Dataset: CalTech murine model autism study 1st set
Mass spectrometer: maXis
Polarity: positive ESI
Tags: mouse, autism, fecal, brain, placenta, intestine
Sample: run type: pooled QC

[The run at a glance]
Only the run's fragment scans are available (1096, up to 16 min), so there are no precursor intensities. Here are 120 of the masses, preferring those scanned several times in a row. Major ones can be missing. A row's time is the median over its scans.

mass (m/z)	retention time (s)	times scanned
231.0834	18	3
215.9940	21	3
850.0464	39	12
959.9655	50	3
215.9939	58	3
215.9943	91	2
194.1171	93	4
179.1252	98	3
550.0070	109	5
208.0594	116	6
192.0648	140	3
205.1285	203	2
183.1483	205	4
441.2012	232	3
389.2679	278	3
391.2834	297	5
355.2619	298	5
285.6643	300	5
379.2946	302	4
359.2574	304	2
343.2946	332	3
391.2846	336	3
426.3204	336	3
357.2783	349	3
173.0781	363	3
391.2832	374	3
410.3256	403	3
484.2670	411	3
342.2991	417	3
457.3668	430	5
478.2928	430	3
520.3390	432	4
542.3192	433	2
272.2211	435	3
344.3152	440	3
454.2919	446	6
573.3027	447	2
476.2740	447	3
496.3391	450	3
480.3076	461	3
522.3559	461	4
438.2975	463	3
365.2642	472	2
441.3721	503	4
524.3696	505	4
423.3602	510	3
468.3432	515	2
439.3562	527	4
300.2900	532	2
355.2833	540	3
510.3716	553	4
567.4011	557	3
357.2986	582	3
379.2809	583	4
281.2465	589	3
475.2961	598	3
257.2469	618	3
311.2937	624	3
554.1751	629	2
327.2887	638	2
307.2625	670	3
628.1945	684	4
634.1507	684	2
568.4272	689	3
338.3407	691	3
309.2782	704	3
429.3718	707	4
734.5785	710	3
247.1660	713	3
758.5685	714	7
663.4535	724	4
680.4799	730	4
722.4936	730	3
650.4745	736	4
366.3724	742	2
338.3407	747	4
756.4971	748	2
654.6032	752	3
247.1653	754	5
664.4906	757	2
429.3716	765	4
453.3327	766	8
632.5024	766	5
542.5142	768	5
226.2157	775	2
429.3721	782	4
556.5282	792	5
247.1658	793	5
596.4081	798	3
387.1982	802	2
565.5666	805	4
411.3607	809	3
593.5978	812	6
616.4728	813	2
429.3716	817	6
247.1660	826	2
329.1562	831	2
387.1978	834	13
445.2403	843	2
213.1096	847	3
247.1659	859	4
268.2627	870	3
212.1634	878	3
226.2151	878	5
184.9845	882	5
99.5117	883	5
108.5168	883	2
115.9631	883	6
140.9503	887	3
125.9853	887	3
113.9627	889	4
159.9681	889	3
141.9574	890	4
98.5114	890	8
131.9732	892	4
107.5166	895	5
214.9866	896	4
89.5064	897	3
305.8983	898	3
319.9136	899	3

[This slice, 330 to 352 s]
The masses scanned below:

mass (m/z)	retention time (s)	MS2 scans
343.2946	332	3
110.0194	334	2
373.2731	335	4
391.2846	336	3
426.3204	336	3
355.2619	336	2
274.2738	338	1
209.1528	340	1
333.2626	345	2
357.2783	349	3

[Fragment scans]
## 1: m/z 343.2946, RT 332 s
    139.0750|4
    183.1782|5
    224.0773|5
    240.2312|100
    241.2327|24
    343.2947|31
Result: Ion formula C19H39N2O3+; adduct and structure open. Class: Carboxylic acids and derivatives.
Peak assignments:
- 139.0750 C8H11O2+
- 240.2312 C15H30NO+
- 343.2947 C19H39N2O3+ precursor

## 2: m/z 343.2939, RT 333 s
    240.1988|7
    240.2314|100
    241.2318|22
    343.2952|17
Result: Ion formula probably C19H39N2O3+. Class: Carboxylic acids and derivatives. This scan alone may not settle the call.
Peak assignments:
- 240.2314 C15H30NO+
- 343.2952 C19H39N2O3+ precursor

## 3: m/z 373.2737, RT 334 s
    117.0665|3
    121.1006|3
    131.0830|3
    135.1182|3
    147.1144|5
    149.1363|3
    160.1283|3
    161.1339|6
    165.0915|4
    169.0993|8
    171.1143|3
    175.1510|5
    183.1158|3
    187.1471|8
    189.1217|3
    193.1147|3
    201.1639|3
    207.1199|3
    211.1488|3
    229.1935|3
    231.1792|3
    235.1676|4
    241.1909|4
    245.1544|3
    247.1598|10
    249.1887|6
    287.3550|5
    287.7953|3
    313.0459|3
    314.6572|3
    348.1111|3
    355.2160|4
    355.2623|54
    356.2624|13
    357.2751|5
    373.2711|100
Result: Ion formula C24H37O3+; adduct and structure open. Class: Steroids and steroid derivatives.
Peak assignments:
- 121.1006 C9H13+
- 165.0915 C10H13O2+
- 169.0993 C13H13+
- 183.1158 C14H15+
- 187.1471 C14H19+
- 201.1639 C15H21+
- 211.1488 C16H19+
- 229.1935 C17H25+
- 235.1676 C15H23O2+
- 245.1544 C16H21O2+
- 355.2623 C24H35O2+ loss of H2O
- 373.2711 C24H37O3+ precursor

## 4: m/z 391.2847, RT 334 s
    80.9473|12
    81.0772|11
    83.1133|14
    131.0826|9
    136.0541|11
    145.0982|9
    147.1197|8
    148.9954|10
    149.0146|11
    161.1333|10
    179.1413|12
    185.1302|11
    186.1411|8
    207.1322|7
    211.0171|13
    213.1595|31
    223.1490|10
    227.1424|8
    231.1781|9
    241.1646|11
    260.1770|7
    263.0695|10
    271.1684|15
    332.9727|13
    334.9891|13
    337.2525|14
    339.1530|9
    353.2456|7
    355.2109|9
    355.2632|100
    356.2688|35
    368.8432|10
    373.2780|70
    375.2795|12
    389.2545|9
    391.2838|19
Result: Ion formula C24H39O4+; adduct and structure open.

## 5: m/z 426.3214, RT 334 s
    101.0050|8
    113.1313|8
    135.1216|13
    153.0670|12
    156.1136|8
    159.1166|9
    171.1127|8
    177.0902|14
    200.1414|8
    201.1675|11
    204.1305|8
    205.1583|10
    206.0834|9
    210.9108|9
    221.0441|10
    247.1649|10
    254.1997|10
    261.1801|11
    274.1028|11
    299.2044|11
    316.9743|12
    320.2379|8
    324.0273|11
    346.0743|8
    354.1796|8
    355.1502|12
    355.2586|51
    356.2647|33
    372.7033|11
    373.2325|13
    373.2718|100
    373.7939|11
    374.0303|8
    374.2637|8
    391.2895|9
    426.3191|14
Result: Tentatively cholic acid, CC(CCC(=O)O)C1CCC2C3C(O)CC4CC(O)CCC4(C)C3CC(O)C12C or a related isomer (C24H40O5, [M+NH4]+). Much of the strong signal is not assigned to this ion.

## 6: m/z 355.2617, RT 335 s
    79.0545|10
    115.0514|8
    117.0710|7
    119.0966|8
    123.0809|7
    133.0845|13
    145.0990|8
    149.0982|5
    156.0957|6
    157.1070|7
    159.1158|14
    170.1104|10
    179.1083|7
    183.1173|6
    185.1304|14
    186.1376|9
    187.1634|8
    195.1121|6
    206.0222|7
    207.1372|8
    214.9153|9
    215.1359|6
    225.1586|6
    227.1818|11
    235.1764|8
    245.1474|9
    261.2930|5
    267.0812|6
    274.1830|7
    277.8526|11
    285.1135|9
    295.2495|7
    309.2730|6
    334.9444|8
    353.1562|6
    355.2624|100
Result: Ion formula probably C24H35O2+. This scan alone may not settle the call.

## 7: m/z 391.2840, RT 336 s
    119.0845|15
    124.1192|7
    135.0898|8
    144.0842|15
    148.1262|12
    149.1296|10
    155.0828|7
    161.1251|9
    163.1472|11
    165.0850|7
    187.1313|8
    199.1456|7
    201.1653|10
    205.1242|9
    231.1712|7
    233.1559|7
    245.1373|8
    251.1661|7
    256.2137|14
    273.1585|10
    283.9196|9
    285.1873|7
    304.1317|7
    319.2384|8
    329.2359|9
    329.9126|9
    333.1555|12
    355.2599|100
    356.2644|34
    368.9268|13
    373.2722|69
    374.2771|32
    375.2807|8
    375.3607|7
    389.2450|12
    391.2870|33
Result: Comes out with scan 5, and the two masses fit one molecule, C24H40O5, as [M+NH4]+ there and [M+H-H2O]+ here. The ion is then C24H39O4+.
Peak assignments:
- 119.0845 C9H11+
- 163.1472 C12H19+
- 187.1313 C10H19O3+
- 319.2384 C24H31+
- 355.2599 C24H35O2+ loss of 2 H2O
- 373.2722 C24H37O3+ loss of H2O
- 391.2870 C24H39O4+ precursor

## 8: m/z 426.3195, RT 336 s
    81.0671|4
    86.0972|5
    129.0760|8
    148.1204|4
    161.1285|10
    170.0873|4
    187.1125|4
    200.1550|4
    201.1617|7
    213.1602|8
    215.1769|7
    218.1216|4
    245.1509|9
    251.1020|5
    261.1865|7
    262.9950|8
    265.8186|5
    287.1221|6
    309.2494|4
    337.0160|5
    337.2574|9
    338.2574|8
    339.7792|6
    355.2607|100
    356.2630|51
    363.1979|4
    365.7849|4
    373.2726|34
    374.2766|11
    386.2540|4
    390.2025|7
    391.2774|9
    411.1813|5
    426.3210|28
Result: Ion formula C24H44NO5+; adduct and structure open. Class: Steroids and steroid derivatives.
Peak assignments:
- 201.1617 C15H21+
- 355.2607 C24H35O2+
- 373.2726 C24H37O3+ loss of 2 H2O + NH3
- 426.3210 C24H44NO5+ precursor

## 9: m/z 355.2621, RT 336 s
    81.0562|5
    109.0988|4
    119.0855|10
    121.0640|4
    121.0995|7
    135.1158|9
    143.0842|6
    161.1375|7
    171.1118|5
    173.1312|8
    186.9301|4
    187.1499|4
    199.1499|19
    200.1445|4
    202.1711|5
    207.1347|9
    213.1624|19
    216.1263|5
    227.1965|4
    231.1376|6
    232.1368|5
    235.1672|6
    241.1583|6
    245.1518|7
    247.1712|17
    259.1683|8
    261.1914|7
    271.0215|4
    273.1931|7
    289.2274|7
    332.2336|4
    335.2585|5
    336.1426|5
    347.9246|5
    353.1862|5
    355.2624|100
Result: Ion formula probably C24H35O2+.

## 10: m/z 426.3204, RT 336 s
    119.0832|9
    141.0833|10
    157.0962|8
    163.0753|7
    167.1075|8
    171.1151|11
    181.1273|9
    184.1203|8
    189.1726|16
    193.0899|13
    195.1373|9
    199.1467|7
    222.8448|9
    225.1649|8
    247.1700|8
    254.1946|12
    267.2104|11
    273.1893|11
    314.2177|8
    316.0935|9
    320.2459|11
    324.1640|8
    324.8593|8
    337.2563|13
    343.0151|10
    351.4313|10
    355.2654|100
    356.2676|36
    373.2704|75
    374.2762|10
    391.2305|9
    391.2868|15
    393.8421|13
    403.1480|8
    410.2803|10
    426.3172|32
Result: Ion formula C24H44NO5+; adduct and structure open. This scan alone may not settle the call.

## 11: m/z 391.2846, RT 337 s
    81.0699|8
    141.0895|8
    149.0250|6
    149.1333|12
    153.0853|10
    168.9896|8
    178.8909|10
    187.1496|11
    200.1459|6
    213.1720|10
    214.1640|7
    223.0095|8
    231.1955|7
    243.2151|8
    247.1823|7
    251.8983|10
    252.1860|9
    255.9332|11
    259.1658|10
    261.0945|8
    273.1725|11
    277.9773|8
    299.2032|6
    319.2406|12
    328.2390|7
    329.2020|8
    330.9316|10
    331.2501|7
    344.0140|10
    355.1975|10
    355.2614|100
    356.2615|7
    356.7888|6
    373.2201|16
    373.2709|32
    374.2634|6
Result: Elutes with scan 5, and together they fit one molecule, C24H40O5, as [M+NH4]+ there and [M+H-H2O]+ here. So this ion is probably C24H39O4+.
Peak assignments:
- 81.0699 C6H9+
- 141.0895 C8H13O2+
- 231.1955 C13H27O3+
- 319.2406 C24H31+
- 355.2614 C24H35O2+ loss of 2 H2O
- 373.2709 C24H37O3+ loss of H2O

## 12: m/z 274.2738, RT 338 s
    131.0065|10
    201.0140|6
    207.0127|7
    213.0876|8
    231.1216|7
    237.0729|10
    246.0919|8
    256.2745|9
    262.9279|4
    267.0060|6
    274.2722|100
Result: Ion formula probably C16H36NO2+.

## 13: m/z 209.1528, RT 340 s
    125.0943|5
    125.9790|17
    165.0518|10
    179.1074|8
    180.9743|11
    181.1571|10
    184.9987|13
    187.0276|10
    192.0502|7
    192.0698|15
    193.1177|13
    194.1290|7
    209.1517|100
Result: Ion formula probably C13H21O2+. This spectrum alone may not be enough to confirm it.

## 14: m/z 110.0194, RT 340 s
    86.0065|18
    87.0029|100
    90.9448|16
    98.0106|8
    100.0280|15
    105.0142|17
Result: Likely inorganic or metal-containing ion. This scan alone may not settle the call.

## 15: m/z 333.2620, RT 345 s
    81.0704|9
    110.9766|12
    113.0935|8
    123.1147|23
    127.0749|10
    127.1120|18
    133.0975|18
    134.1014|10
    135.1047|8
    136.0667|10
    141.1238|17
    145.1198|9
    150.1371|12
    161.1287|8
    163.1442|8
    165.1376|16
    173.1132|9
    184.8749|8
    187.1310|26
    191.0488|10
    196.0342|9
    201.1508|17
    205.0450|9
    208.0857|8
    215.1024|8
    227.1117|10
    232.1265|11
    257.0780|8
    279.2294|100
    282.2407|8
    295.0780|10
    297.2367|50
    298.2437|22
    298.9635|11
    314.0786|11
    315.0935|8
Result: Ion formula C18H37O5+; adduct and structure open. This scan alone may not settle the call.

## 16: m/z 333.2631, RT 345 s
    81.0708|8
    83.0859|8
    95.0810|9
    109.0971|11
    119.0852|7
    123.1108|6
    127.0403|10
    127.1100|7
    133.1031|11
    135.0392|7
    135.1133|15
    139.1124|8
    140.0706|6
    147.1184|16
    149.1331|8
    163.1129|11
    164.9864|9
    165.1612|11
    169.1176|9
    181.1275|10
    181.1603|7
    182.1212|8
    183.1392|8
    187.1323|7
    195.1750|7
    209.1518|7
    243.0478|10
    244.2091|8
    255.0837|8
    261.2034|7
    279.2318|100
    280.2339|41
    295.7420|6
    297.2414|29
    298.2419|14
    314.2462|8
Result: C18H37O5+; most likely C18H36O5 as [M+H]+. No structure assigned. Class: Fatty Acyls.
Peak assignments:
- 81.0708 C6H9+
- 83.0859 C6H11+
- 119.0852 C9H11+
- 139.1124 C9H15O+
- 149.1331 C11H17+
- 187.1323 C10H19O3+
- 261.2034 C14H29O4+ loss of C4H8O
- 279.2318 C18H31O2+ loss of 3 H2O
- 297.2414 C18H33O3+ loss of 2 H2O
Candidates for C18H36O5 [M+H]+, with the chance of each:
- 5% Isophloionolic acid, O=C(O)CCCCCCCC(O)C(O)CCCCCCCCO
- 4% 9,10,13-trihydroxystearic acid, CCCCCC(O)CCC(O)C(O)CCCCCCCC(=O)O
- 3% 10,13,16-trihydroxyoctadecanoic acid, CCC(O)CCC(O)CCC(O)CCCCCCCCC(=O)O
- 88% something else

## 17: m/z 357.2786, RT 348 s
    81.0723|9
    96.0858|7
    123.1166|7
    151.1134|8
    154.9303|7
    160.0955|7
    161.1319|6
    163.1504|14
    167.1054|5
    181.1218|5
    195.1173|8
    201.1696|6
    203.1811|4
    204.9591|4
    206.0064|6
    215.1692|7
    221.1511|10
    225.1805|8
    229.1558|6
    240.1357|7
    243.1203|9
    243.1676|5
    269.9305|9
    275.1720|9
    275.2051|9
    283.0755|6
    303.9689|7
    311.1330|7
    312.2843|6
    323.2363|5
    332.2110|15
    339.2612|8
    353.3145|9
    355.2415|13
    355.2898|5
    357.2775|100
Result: Ion formula C24H37O2+; adduct and structure open. This scan alone may not settle the call.

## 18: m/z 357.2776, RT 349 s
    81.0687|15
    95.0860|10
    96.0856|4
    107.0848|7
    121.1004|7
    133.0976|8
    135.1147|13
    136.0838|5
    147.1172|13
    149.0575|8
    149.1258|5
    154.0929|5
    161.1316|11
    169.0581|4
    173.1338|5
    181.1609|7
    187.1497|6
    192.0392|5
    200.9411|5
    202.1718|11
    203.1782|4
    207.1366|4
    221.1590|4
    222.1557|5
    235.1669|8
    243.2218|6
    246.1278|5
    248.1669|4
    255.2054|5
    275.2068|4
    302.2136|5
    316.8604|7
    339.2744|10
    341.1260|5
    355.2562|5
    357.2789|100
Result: Ion formula probably C24H37O2+.

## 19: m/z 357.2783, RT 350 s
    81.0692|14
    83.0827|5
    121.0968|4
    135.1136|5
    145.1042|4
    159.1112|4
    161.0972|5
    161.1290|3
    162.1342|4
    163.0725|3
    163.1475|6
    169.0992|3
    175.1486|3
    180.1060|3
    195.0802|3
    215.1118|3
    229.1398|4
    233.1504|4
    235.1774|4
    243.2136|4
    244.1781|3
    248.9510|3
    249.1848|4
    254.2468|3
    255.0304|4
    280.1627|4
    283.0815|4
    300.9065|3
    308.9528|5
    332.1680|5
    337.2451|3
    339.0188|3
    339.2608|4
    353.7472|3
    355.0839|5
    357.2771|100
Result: Ion formula probably C24H37O2+.

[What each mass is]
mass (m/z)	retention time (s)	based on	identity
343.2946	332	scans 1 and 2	C19H39N2O3+
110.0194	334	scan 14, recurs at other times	probably an inorganic or metal-containing ion (perhaps background, or a peak's tail)
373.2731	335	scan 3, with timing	probably [M+H-2H2O]+ of the molecule that gives 426.3204 (tentatively cholic acid or an isomer)
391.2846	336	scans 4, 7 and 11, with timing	probably [M+H-H2O]+ of the molecule that gives 426.3204 (tentatively cholic acid or an isomer)
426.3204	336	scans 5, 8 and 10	tentatively cholic acid or an isomer, C24H40O5 [M+NH4]+ (the spectrum may be mixed)
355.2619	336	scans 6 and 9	tentatively C24H35O2+
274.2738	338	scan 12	tentatively C16H36NO2+
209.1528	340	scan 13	tentatively C13H21O2+
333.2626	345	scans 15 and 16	probably C18H36O5 [M+H]+
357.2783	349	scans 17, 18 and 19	probably C24H37O2+

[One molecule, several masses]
- At 336 s, 3 masses probably come from one molecule, tentatively cholic acid or an isomer (C24H40O5): 426.3204 [M+NH4]+, 391.2846 [M+H-H2O]+ and 373.2731 [M+H-2H2O]+.